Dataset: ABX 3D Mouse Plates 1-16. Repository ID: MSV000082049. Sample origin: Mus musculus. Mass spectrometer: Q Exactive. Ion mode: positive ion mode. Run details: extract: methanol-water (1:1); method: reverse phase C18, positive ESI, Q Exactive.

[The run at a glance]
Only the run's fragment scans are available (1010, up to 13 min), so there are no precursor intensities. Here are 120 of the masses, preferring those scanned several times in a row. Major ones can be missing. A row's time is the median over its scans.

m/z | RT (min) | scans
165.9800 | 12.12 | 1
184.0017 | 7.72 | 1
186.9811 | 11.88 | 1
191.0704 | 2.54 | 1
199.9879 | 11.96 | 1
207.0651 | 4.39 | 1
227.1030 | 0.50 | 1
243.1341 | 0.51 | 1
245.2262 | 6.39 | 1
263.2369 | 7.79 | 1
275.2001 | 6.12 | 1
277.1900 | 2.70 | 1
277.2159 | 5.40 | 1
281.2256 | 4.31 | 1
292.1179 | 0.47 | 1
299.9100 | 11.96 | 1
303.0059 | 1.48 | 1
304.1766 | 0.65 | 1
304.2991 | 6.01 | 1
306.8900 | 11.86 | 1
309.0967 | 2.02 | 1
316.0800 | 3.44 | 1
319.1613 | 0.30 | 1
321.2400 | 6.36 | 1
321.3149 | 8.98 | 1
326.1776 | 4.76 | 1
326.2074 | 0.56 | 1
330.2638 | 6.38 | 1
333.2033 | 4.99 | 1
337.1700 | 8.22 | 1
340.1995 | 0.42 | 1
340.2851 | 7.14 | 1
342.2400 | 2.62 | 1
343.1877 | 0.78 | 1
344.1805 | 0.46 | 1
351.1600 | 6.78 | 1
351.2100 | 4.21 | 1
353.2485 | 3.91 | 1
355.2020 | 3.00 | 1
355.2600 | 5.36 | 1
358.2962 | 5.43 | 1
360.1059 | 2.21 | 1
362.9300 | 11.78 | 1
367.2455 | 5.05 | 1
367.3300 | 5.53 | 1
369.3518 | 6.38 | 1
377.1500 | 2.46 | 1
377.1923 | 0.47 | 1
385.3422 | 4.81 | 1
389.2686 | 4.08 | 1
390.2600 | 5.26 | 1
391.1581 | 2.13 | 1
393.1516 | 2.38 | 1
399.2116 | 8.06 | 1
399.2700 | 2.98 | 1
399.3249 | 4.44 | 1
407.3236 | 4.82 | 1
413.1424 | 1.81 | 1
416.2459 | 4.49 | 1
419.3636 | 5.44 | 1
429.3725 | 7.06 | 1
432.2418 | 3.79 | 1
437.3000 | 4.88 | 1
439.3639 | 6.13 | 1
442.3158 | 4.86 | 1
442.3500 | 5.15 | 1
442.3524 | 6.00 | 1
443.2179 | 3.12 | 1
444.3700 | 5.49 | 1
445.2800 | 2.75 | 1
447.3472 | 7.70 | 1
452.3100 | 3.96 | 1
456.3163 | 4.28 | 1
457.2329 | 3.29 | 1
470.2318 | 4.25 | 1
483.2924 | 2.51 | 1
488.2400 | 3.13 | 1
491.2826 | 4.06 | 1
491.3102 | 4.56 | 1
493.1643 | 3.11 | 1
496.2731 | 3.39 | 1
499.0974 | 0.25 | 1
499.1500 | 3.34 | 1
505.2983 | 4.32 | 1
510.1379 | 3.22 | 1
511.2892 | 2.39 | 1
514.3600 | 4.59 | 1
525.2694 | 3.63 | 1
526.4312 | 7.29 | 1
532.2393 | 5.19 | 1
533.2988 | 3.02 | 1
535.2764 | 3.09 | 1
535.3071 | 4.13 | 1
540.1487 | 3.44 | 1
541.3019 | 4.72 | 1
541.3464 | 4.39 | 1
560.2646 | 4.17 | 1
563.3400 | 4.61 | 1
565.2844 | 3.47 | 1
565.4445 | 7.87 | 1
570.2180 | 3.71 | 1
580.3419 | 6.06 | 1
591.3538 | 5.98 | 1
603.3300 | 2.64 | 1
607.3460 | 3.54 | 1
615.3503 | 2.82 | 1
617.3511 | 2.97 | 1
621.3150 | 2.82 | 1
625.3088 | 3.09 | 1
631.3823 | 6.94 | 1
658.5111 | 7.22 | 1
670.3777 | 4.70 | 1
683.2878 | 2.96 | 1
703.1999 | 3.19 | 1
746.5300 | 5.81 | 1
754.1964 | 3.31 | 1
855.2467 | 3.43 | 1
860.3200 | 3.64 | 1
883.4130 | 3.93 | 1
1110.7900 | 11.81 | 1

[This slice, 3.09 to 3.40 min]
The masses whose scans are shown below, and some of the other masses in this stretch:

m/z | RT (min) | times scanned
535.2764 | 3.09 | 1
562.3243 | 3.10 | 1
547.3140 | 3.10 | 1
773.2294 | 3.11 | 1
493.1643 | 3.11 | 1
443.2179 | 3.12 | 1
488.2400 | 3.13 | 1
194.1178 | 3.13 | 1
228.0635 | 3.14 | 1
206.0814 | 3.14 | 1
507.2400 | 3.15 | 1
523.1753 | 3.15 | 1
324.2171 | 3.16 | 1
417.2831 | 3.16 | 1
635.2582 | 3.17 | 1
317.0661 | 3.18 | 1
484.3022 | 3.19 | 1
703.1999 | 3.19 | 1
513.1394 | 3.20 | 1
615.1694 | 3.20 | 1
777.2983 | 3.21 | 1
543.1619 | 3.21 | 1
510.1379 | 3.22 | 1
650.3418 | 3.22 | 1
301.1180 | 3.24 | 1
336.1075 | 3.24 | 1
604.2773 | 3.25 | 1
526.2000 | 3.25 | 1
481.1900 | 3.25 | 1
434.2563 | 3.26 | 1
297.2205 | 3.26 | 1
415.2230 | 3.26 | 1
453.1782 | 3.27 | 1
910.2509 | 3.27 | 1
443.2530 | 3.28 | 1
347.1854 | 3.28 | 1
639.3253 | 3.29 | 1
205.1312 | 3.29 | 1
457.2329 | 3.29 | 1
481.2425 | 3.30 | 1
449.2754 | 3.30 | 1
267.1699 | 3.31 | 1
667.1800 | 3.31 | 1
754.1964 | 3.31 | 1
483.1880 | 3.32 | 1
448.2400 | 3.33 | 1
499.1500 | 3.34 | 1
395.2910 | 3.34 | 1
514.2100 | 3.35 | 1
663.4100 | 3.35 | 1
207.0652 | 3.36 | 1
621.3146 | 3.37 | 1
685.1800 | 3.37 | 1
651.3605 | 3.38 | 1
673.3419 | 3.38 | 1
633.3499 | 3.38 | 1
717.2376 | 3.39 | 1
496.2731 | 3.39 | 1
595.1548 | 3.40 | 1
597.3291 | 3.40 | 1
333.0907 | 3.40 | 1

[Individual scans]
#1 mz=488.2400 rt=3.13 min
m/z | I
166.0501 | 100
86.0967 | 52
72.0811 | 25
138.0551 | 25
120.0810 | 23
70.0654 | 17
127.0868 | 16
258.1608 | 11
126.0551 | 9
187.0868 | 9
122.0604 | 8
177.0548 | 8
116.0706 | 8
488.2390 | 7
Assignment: Tentative composition C25H34N3O7+. This ion alone may not settle the call. Confidence 0.51.
Assigned peaks:
m/z 70.0654 C4H8N+
m/z 72.0811 C4H10N+
m/z 86.0967 C5H12N+
m/z 116.0706 C5H10NO2+
m/z 120.0810 C8H10N+
m/z 122.0604 C7H8NO+
m/z 126.0551 C6H8NO2+
m/z 127.0868 C6H11N2O+
m/z 138.0551 C7H8NO2+
m/z 166.0501 C8H8NO3+
m/z 177.0548 C10H9O3+
m/z 187.0868 C11H11N2O+
m/z 258.1608 C15H20N3O+
m/z 488.2390 C25H34N3O7+ precursor

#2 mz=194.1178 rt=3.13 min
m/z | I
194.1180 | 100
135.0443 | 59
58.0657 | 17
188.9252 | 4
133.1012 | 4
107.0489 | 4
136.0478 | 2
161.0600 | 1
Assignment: [M]+ of C11H16NO2; best candidate, uncertain: (4-carboxyphenyl)methyl-trimethylazanium, C[N+](C)(C)Cc1ccc(C(=O)O)cc1. Confidence 0.57.
Assigned peaks:
m/z 58.0657 C3H8N+
m/z 107.0489 C7H7O+ loss of C4H9NO
m/z 133.1012 C10H13+ loss of CH3NO2
m/z 135.0443 C8H7O2+ loss of C3H9N
m/z 194.1180 C11H16NO2+ precursor
Ranked candidates for C11H16NO2 [M]+:
(4-carboxyphenyl)methyl-trimethylazanium, C[N+](C)(C)Cc1ccc(C(=O)O)cc1: 0.57
(3-carboxyphenyl)methyl-trimethylazanium, C[N+](C)(C)Cc1cccc(C(=O)O)c1: 0.06
not listed: 0.37

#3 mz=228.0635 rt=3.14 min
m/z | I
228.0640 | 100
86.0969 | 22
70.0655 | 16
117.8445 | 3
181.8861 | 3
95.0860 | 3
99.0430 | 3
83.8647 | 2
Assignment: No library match. Tentative formulas, best first: C6H15NO6P+, score 0.28. By mass alone: 86.0969 C5H12N+, 70.0655 C4H8N+. Often a marker: 86.0969 (leucine or isoleucine immonium), 70.0655 (proline immonium); isomers are possible.

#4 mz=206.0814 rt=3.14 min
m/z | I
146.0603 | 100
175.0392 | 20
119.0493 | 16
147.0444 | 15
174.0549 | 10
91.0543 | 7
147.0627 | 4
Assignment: Ion C11H12NO3+, likely [M+H]+ of C11H11NO3; structure open. Confidence 0.94.
Assigned peaks:
m/z 91.0543 C7H7+
m/z 119.0493 C8H7O+ loss of C3H5NO2
m/z 146.0603 C9H8NO+ loss of C2H4O2
m/z 147.0444 C9H7O2+ loss of C2H5NO
m/z 174.0549 C10H8NO2+ loss of CH4O
m/z 175.0392 C10H7O3+ loss of CH5N
Ranked candidates for C11H11NO3 [M+H]+:
Methyl oxindole-3-acetate, COC(=O)CC1C(=O)Nc2ccccc21: 0.40
not listed: 0.60

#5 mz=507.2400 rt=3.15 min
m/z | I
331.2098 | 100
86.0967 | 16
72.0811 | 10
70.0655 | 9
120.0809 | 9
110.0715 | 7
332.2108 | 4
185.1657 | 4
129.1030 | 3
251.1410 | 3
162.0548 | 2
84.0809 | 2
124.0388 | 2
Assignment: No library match. No formula scored well. Precursor loses C6H8O6 to 331.2098. By mass alone: 120.0809 C8H10N+, 110.0715 C5H8N3+, 86.0967 C5H12N+, 72.0811 C4H10N+, 70.0655 C4H8N+. Often a marker: 86.0967 (leucine or isoleucine immonium); isomers are possible.

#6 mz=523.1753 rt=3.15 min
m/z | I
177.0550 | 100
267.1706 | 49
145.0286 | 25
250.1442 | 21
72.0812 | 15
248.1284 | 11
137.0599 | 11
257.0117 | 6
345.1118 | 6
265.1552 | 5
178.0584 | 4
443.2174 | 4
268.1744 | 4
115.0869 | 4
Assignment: Ion C24H31N2O9S+, likely [M+H]+ of C24H30N2O9S; structure open. Confidence 0.97.
Assigned peaks:
m/z 72.0812 C4H10N+
m/z 137.0599 C8H9O2+
m/z 145.0286 C9H5O2+
m/z 177.0550 C10H9O3+
m/z 248.1284 C14H18NO3+
m/z 250.1442 C14H20NO3+
m/z 257.0117 C10H9O6S+
m/z 265.1552 C14H21N2O3+
m/z 267.1706 C14H23N2O3+
Ranked candidates for C24H30N2O9S [M+H]+:
COc1cc(CCC(=O)NCCCCNC(=O)C=Cc2ccc(OS(=O)(=O)O)c(OC)c2)ccc1O (in silico): 0.18
not listed: 0.82

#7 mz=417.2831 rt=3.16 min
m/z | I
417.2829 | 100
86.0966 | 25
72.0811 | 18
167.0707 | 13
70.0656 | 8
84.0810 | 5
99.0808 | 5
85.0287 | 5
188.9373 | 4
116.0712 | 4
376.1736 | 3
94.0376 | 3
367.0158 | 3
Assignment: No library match. No formula scored well. By mass alone: 116.0712 C5H10NO2+, 99.0808 C6H11O+, 86.0966 C5H12N+, 85.0287 C4H5O2+, 84.0810 C5H10N+, 72.0811 C4H10N+, 70.0656 C4H8N+. Often a marker: 86.0966 (leucine or isoleucine immonium), 84.0810 (lysine or pipecolate immonium), 70.0656 (proline immonium); isomers are possible.

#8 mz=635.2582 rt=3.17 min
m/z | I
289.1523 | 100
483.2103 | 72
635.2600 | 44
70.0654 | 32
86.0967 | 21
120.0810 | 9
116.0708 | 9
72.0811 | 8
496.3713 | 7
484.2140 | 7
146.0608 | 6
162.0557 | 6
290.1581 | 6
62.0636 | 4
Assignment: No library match. Tentative formulas, best first: C32H40N2NaO10+, score 0.36. By mass alone: 120.0810 C8H10N+, 116.0708 C5H10NO2+, 86.0967 C5H12N+, 72.0811 C4H10N+, 70.0654 C4H8N+. Often a marker: 86.0967 (leucine or isoleucine immonium), 70.0654 (proline immonium); isomers are possible.

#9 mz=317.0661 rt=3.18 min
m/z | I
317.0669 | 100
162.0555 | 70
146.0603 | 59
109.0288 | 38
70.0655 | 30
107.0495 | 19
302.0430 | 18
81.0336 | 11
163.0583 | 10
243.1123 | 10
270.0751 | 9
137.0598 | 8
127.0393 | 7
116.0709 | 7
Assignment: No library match. No formula scored well. By mass alone: 127.0393 C6H7O3+, 116.0709 C5H10NO2+, 109.0288 C6H5O2+, 107.0495 C7H7O+, 81.0336 C5H5O+, 70.0655 C4H8N+. Often a marker: 70.0655 (proline immonium); isomers are possible.

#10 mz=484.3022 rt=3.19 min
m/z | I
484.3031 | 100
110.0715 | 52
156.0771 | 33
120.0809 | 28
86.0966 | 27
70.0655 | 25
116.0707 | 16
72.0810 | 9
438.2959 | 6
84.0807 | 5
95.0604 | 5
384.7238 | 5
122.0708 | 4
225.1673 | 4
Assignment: Tentative composition C24H42N3O7+. This scan alone may not settle the call. Confidence 0.70.
Assigned peaks:
m/z 70.0655 C4H8N+
m/z 72.0810 C4H10N+
m/z 84.0807 C5H10N+
m/z 86.0966 C5H12N+
m/z 95.0604 C5H7N2+
m/z 110.0715 C5H8N3+
m/z 116.0707 C5H10NO2+
m/z 120.0809 C8H10N+
m/z 122.0708 C6H8N3+
m/z 156.0771 C6H10N3O2+
m/z 438.2959 C23H40N3O5+ loss of CH2O2
m/z 484.3031 C24H42N3O7+ precursor

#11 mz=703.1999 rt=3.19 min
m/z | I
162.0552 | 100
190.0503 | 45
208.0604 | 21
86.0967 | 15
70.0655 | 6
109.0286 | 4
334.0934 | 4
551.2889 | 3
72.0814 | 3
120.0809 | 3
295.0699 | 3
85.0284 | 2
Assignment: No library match. No formula scored well. By mass alone: 86.0967 C5H12N+, 70.0655 C4H8N+.

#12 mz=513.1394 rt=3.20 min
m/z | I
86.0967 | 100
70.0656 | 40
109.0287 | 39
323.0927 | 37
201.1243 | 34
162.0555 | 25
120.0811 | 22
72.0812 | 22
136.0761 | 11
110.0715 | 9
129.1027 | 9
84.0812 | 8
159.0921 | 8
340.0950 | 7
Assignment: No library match. No formula scored well. By mass alone: 159.0921 C10H11N2+, 136.0761 C8H10NO+, 129.1027 C6H13N2O+, 120.0811 C8H10N+, 110.0715 C5H8N3+, 109.0287 C6H5O2+, 86.0967 C5H12N+, 84.0812 C5H10N+, 72.0812 C4H10N+, 70.0656 C4H8N+. Often a marker: 120.0811 (phenylalanine immonium), 86.0967 (leucine or isoleucine immonium), 70.0656 (proline immonium); isomers are possible.

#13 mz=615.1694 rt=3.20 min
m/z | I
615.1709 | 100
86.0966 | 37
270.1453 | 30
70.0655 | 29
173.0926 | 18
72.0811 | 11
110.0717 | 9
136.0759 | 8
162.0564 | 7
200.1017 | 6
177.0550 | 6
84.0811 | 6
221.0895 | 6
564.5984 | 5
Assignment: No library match. No formula scored well. By mass alone: 173.0926 C7H13N2O3+, 136.0759 C8H10NO+, 110.0717 C5H8N3+, 86.0966 C5H12N+, 84.0811 C5H10N+, 72.0811 C4H10N+, 70.0655 C4H8N+. Often a marker: 136.0759 (tyrosine immonium), 110.0717 (histidine immonium), 86.0966 (leucine or isoleucine immonium); isomers are possible.

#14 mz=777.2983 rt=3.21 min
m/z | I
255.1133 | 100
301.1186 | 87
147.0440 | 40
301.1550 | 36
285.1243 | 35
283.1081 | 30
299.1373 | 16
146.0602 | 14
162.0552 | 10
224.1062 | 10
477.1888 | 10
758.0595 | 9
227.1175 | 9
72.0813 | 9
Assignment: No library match. No formula scored well. By mass alone: 72.0813 C4H10N+.

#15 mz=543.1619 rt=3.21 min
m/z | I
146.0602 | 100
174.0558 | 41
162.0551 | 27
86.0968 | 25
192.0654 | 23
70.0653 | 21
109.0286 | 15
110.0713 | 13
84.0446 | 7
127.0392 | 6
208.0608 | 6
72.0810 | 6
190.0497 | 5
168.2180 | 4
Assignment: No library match. No formula scored well. By mass alone: 127.0392 C6H7O3+, 110.0713 C5H8N3+, 109.0286 C6H5O2+, 86.0968 C5H12N+, 84.0446 C4H6NO+, 72.0810 C4H10N+, 70.0653 C4H8N+. Often a marker: 86.0968 (leucine or isoleucine immonium), 70.0653 (proline immonium); isomers are possible.

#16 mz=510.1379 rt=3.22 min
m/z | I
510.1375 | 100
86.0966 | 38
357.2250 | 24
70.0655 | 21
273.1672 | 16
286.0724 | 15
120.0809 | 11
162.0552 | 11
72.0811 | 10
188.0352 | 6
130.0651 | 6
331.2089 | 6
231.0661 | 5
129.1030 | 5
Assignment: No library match. No formula scored well. By mass alone: 130.0651 C9H8N+, 129.1030 C6H13N2O+, 120.0809 C8H10N+, 86.0966 C5H12N+, 72.0811 C4H10N+, 70.0655 C4H8N+. Often a marker: 130.0651 (indole methylene), 120.0809 (phenylalanine immonium), 86.0966 (leucine or isoleucine immonium); isomers are possible.

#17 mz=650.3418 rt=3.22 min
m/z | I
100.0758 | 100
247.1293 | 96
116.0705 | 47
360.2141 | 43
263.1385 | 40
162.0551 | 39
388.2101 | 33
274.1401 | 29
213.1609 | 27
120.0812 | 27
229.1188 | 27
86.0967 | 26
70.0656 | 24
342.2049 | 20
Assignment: Ion C31H48N5O10+, likely [M+H]+ of C31H47N5O10; structure open. Confidence 0.73.
Assigned peaks:
m/z 70.0656 C4H8N+
m/z 86.0967 C5H12N+
m/z 100.0758 C5H10NO+
m/z 116.0705 C5H10NO2+
m/z 120.0812 C8H10N+
m/z 162.0551 C9H8NO2+
m/z 213.1609 C11H21N2O2+
m/z 229.1188 C10H17N2O4+
m/z 247.1293 C10H19N2O5+
m/z 263.1385 C14H19N2O3+
m/z 274.1401 C11H20N3O5+
m/z 360.2141 C16H30N3O6+

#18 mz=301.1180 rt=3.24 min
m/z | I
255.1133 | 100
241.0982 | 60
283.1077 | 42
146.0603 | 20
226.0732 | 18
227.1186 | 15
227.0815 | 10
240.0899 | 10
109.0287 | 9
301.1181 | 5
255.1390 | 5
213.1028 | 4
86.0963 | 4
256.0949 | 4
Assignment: Composition C16H17N2O4+; not identified further. Confidence 1.00.
Assigned peaks:
m/z 109.0287 C6H5O2+
m/z 146.0603 C9H8NO+
m/z 213.1028 C13H13N2O+ loss of C3H4O3
m/z 226.0732 C13H10N2O2+•
m/z 227.0815 C13H11N2O2+ loss of C3H6O2
m/z 227.1186 C14H15N2O+ loss of C2H2O3
m/z 241.0982 C14H13N2O2+ loss of C2H4O2
m/z 255.1133 C15H15N2O2+ loss of CH2O2
m/z 283.1077 C16H15N2O3+ loss of H2O
m/z 301.1181 C16H17N2O4+ precursor

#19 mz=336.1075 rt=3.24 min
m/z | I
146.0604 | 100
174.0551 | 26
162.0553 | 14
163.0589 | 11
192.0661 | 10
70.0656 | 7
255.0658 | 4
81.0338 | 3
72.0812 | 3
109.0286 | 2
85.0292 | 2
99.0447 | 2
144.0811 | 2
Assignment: Composition C16H18NO7+; not identified further. Confidence 1.00.
Assigned peaks:
m/z 70.0656 C4H8N+
m/z 146.0604 C9H8NO+
m/z 162.0553 C9H8NO2+
m/z 174.0551 C10H8NO2+
m/z 192.0661 C10H10NO3+
m/z 255.0658 C15H11O4+

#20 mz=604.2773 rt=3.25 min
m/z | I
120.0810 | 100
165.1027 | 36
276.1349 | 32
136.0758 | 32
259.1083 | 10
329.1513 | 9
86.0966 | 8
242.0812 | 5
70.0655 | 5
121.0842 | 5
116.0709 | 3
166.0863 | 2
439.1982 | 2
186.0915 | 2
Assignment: Ion C32H38N5O7+, likely [M+H]+ of C32H37N5O7; structure open. Confidence 0.99.
Assigned peaks:
m/z 70.0655 C4H8N+
m/z 86.0966 C5H12N+
m/z 120.0810 C8H10N+
m/z 136.0758 C8H10NO+
m/z 165.1027 C9H13N2O+
m/z 242.0812 C14H12NO3+
m/z 259.1083 C14H15N2O3+
m/z 276.1349 C14H18N3O3+
m/z 329.1513 C18H21N2O4+
Ranked candidates for C32H37N5O7 [M+H]+:
NC(=O)CCC(NC(=O)C(N)Cc1ccccc1)C(=O)NC(Cc1ccc(O)cc1)C(=O)NC(Cc1ccccc1)C(=O)O (in silico): 0.22
not listed: 0.78

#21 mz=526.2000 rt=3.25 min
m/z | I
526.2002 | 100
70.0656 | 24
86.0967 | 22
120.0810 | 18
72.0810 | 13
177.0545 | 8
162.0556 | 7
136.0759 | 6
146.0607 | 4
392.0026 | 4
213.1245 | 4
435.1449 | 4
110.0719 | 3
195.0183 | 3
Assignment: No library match. No formula scored well. By mass alone: 136.0759 C8H10NO+, 120.0810 C8H10N+, 86.0967 C5H12N+, 72.0810 C4H10N+, 70.0656 C4H8N+. Often a marker: 136.0759 (tyrosine immonium), 120.0810 (phenylalanine immonium), 86.0967 (leucine or isoleucine immonium); isomers are possible.

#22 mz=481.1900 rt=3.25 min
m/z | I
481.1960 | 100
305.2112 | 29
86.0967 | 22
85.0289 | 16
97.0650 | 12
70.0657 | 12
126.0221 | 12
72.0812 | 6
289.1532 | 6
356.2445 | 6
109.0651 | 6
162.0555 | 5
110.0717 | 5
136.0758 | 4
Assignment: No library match. No formula scored well. By mass alone: 136.0758 C8H10NO+, 110.0717 C5H8N3+, 109.0651 C7H9O+, 97.0650 C6H9O+, 86.0967 C5H12N+, 85.0289 C4H5O2+, 72.0812 C4H10N+, 70.0657 C4H8N+. Often a marker: 110.0717 (histidine immonium), 86.0967 (leucine or isoleucine immonium), 70.0657 (proline immonium); isomers are possible.

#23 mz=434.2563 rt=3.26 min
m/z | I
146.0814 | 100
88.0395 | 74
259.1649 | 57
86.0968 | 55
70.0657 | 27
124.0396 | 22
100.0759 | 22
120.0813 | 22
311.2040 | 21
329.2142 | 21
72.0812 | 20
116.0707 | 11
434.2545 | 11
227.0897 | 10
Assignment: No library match. No formula scored well. By mass alone: 146.0814 C6H12NO3+, 124.0396 C6H6NO2+, 120.0813 C8H10N+, 116.0707 C5H10NO2+, 100.0759 C5H10NO+, 88.0395 C3H6NO2+, 86.0968 C5H12N+, 72.0812 C4H10N+, 70.0657 C4H8N+. Often a marker: 120.0813 (phenylalanine immonium), 86.0968 (leucine or isoleucine immonium), 70.0657 (proline immonium); isomers are possible.

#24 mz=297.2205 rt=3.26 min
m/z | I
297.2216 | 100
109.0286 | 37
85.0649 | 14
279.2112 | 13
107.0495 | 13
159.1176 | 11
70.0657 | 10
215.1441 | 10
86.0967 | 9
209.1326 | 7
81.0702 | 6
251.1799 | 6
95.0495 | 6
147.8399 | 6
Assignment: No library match. No formula scored well. Precursor loses H2O to 279.2112, C2H6O to 251.1799. By mass alone: 159.1176 C12H15+, 107.0495 C7H7O+, 95.0495 C6H7O+, 86.0967 C5H12N+, 85.0649 C5H9O+, 81.0702 C6H9+, 70.0657 C4H8N+. Often a marker: 86.0967 (leucine or isoleucine immonium), 70.0657 (proline immonium); isomers are possible.

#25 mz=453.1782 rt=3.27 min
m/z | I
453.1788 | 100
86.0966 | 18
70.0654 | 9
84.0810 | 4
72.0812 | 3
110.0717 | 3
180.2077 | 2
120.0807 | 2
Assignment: Ion C23H30KN2O5+, likely [M+K]+ of C23H30N2O5; structure open. This ion alone may not settle the call. Confidence 0.87.
Assigned peaks:
m/z 70.0654 C4H8N+
m/z 72.0812 C4H10N+
m/z 84.0810 C5H10N+
m/z 86.0966 C5H12N+
m/z 120.0807 C8H10N+
m/z 453.1788 C23H30KN2O5+ precursor

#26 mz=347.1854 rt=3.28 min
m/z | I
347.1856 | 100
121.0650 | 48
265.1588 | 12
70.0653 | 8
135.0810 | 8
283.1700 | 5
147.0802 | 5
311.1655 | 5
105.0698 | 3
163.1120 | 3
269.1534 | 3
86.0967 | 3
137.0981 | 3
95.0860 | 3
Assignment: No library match. No formula scored well. Precursor loses CH2O2 + H2O to 283.1700. By mass alone: 163.1120 C11H15O+, 135.0810 C9H11O+, 121.0650 C8H9O+, 105.0698 C8H9+, 95.0860 C7H11+, 86.0967 C5H12N+, 70.0653 C4H8N+. Often a marker: 70.0653 (proline immonium); isomers are possible.

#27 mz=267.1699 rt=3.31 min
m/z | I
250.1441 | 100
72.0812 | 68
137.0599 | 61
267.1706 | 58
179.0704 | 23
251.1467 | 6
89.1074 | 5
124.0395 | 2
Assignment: Composition C14H23N2O3+; not identified further. Confidence 1.00.
Assigned peaks:
m/z 72.0812 C4H10N+
m/z 89.1074 C4H13N2+
m/z 137.0599 C8H9O2+
m/z 179.0704 C10H11O3+ loss of C4H12N2
m/z 250.1441 C14H20NO3+ loss of NH3
m/z 267.1706 C14H23N2O3+ precursor

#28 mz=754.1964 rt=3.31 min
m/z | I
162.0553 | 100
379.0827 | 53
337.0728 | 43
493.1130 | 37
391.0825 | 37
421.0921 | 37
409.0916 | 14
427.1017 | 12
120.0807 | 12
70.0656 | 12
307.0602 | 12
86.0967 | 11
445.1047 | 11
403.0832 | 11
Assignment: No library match. No formula scored well. By mass alone: 120.0807 C8H10N+, 86.0967 C5H12N+, 70.0656 C4H8N+.

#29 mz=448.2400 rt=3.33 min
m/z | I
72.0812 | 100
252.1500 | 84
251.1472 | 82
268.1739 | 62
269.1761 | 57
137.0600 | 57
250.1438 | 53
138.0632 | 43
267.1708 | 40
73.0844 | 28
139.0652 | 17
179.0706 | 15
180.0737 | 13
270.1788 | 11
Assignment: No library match. No formula scored well. By mass alone: 72.0812 C4H10N+.

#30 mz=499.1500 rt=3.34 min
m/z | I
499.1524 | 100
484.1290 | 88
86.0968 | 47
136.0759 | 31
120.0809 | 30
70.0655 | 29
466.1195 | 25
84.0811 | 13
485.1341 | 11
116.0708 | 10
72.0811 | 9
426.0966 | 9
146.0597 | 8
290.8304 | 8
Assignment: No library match. Tentative formulas, best first: C28H23N2O7+, score 0.34. By mass alone: 136.0759 C8H10NO+, 120.0809 C8H10N+, 116.0708 C5H10NO2+, 86.0968 C5H12N+, 84.0811 C5H10N+, 72.0811 C4H10N+, 70.0655 C4H8N+. Often a marker: 136.0759 (tyrosine immonium), 120.0809 (phenylalanine immonium), 86.0968 (leucine or isoleucine immonium); isomers are possible.

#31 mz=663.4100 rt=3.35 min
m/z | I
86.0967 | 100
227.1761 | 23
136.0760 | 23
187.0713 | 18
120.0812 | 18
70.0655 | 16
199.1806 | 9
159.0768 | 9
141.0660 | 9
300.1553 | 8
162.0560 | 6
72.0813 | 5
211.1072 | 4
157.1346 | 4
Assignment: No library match. No formula scored well. By mass alone: 159.0768 C6H11N2O3+, 141.0660 C6H9N2O2+, 136.0760 C8H10NO+, 120.0812 C8H10N+, 86.0967 C5H12N+, 70.0655 C4H8N+. Often a marker: 136.0760 (tyrosine immonium), 120.0812 (phenylalanine immonium), 86.0967 (leucine or isoleucine immonium); isomers are possible.

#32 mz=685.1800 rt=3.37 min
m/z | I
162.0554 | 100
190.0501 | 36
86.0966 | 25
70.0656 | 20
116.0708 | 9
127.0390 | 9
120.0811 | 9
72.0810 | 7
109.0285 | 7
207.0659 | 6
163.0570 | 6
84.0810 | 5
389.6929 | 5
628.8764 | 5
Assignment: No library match. No formula scored well. By mass alone: 127.0390 C6H7O3+, 120.0811 C8H10N+, 116.0708 C5H10NO2+, 109.0285 C6H5O2+, 86.0966 C5H12N+, 84.0810 C5H10N+, 72.0810 C4H10N+, 70.0656 C4H8N+. Often a marker: 86.0966 (leucine or isoleucine immonium), 70.0656 (proline immonium); isomers are possible.

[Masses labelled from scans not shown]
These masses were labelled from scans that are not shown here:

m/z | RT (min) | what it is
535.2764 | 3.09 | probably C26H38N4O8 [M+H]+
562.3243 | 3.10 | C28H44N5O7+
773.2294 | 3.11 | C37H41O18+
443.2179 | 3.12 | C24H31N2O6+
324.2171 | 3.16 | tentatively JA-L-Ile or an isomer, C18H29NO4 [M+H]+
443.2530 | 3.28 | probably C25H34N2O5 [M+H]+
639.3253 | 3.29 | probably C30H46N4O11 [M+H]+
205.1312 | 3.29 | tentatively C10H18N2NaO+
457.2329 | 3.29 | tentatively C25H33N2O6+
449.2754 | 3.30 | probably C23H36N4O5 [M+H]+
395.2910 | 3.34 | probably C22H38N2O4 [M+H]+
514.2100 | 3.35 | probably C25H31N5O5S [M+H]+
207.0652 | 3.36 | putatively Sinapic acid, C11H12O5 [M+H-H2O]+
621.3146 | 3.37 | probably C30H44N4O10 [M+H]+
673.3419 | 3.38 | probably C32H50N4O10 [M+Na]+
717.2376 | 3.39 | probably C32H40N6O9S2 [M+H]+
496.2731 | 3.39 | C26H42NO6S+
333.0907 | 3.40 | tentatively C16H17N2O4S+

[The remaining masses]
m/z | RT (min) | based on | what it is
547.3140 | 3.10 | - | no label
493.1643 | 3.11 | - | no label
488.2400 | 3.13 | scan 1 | tentatively C25H34N3O7+
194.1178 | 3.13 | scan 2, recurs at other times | tentatively (4-carboxyphenyl)methyl-trimethylazanium, C11H16NO2 [M]+, usually a lab contaminant (perhaps background, or a peak's tail)
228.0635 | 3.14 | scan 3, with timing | probably [M+Na]+ of the molecule that gives 206.0814 (C11H11NO3)
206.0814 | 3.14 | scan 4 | probably C11H11NO3 [M+H]+
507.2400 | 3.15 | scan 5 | no label
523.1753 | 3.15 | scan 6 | probably C24H30N2O9S [M+H]+
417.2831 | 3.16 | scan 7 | no label
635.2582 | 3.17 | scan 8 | no label
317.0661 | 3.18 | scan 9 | no label
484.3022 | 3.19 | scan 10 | tentatively C24H42N3O7+
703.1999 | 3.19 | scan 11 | no label
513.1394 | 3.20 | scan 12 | no label
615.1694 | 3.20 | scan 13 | no label
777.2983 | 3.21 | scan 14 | no label
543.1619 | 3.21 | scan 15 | no label
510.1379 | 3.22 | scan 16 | no label
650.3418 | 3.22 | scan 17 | probably C31H47N5O10 [M+H]+
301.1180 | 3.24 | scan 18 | C16H17N2O4+
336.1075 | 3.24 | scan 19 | C16H18NO7+
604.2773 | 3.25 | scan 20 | probably C32H37N5O7 [M+H]+
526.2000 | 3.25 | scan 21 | no label
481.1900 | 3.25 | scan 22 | no label
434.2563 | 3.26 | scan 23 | no label
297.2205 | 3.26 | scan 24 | no label
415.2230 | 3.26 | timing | probably [M+H]+ of the molecule that gives 453.1782 (C23H30N2O5)
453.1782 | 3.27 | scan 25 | probably C23H30N2O5 [M+K]+
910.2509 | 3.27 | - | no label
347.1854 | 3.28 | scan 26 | no label
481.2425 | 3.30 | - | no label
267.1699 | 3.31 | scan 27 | C14H23N2O3+
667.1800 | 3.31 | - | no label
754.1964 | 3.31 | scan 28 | no label
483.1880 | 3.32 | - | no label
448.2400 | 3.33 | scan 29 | no label
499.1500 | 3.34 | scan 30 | no label
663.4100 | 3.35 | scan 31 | no label
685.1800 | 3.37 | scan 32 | no label
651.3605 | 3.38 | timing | probably [M+H]+ of the molecule that gives 673.3419 (C32H50N4O10)
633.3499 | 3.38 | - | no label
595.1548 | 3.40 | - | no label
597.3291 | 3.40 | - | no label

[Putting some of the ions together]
- At 3.14 min, 2 masses probably come from one molecule, C11H11NO3: 206.0814 [M+H]+ and 228.0635 [M+Na]+.
- At 3.27 min, 2 masses probably come from one molecule, C23H30N2O5: 453.1782 [M+K]+ and 415.2230 [M+H]+.
- At 3.38 min, 2 masses probably come from one molecule, C32H50N4O10: 673.3419 [M+Na]+ and 651.3605 [M+H]+.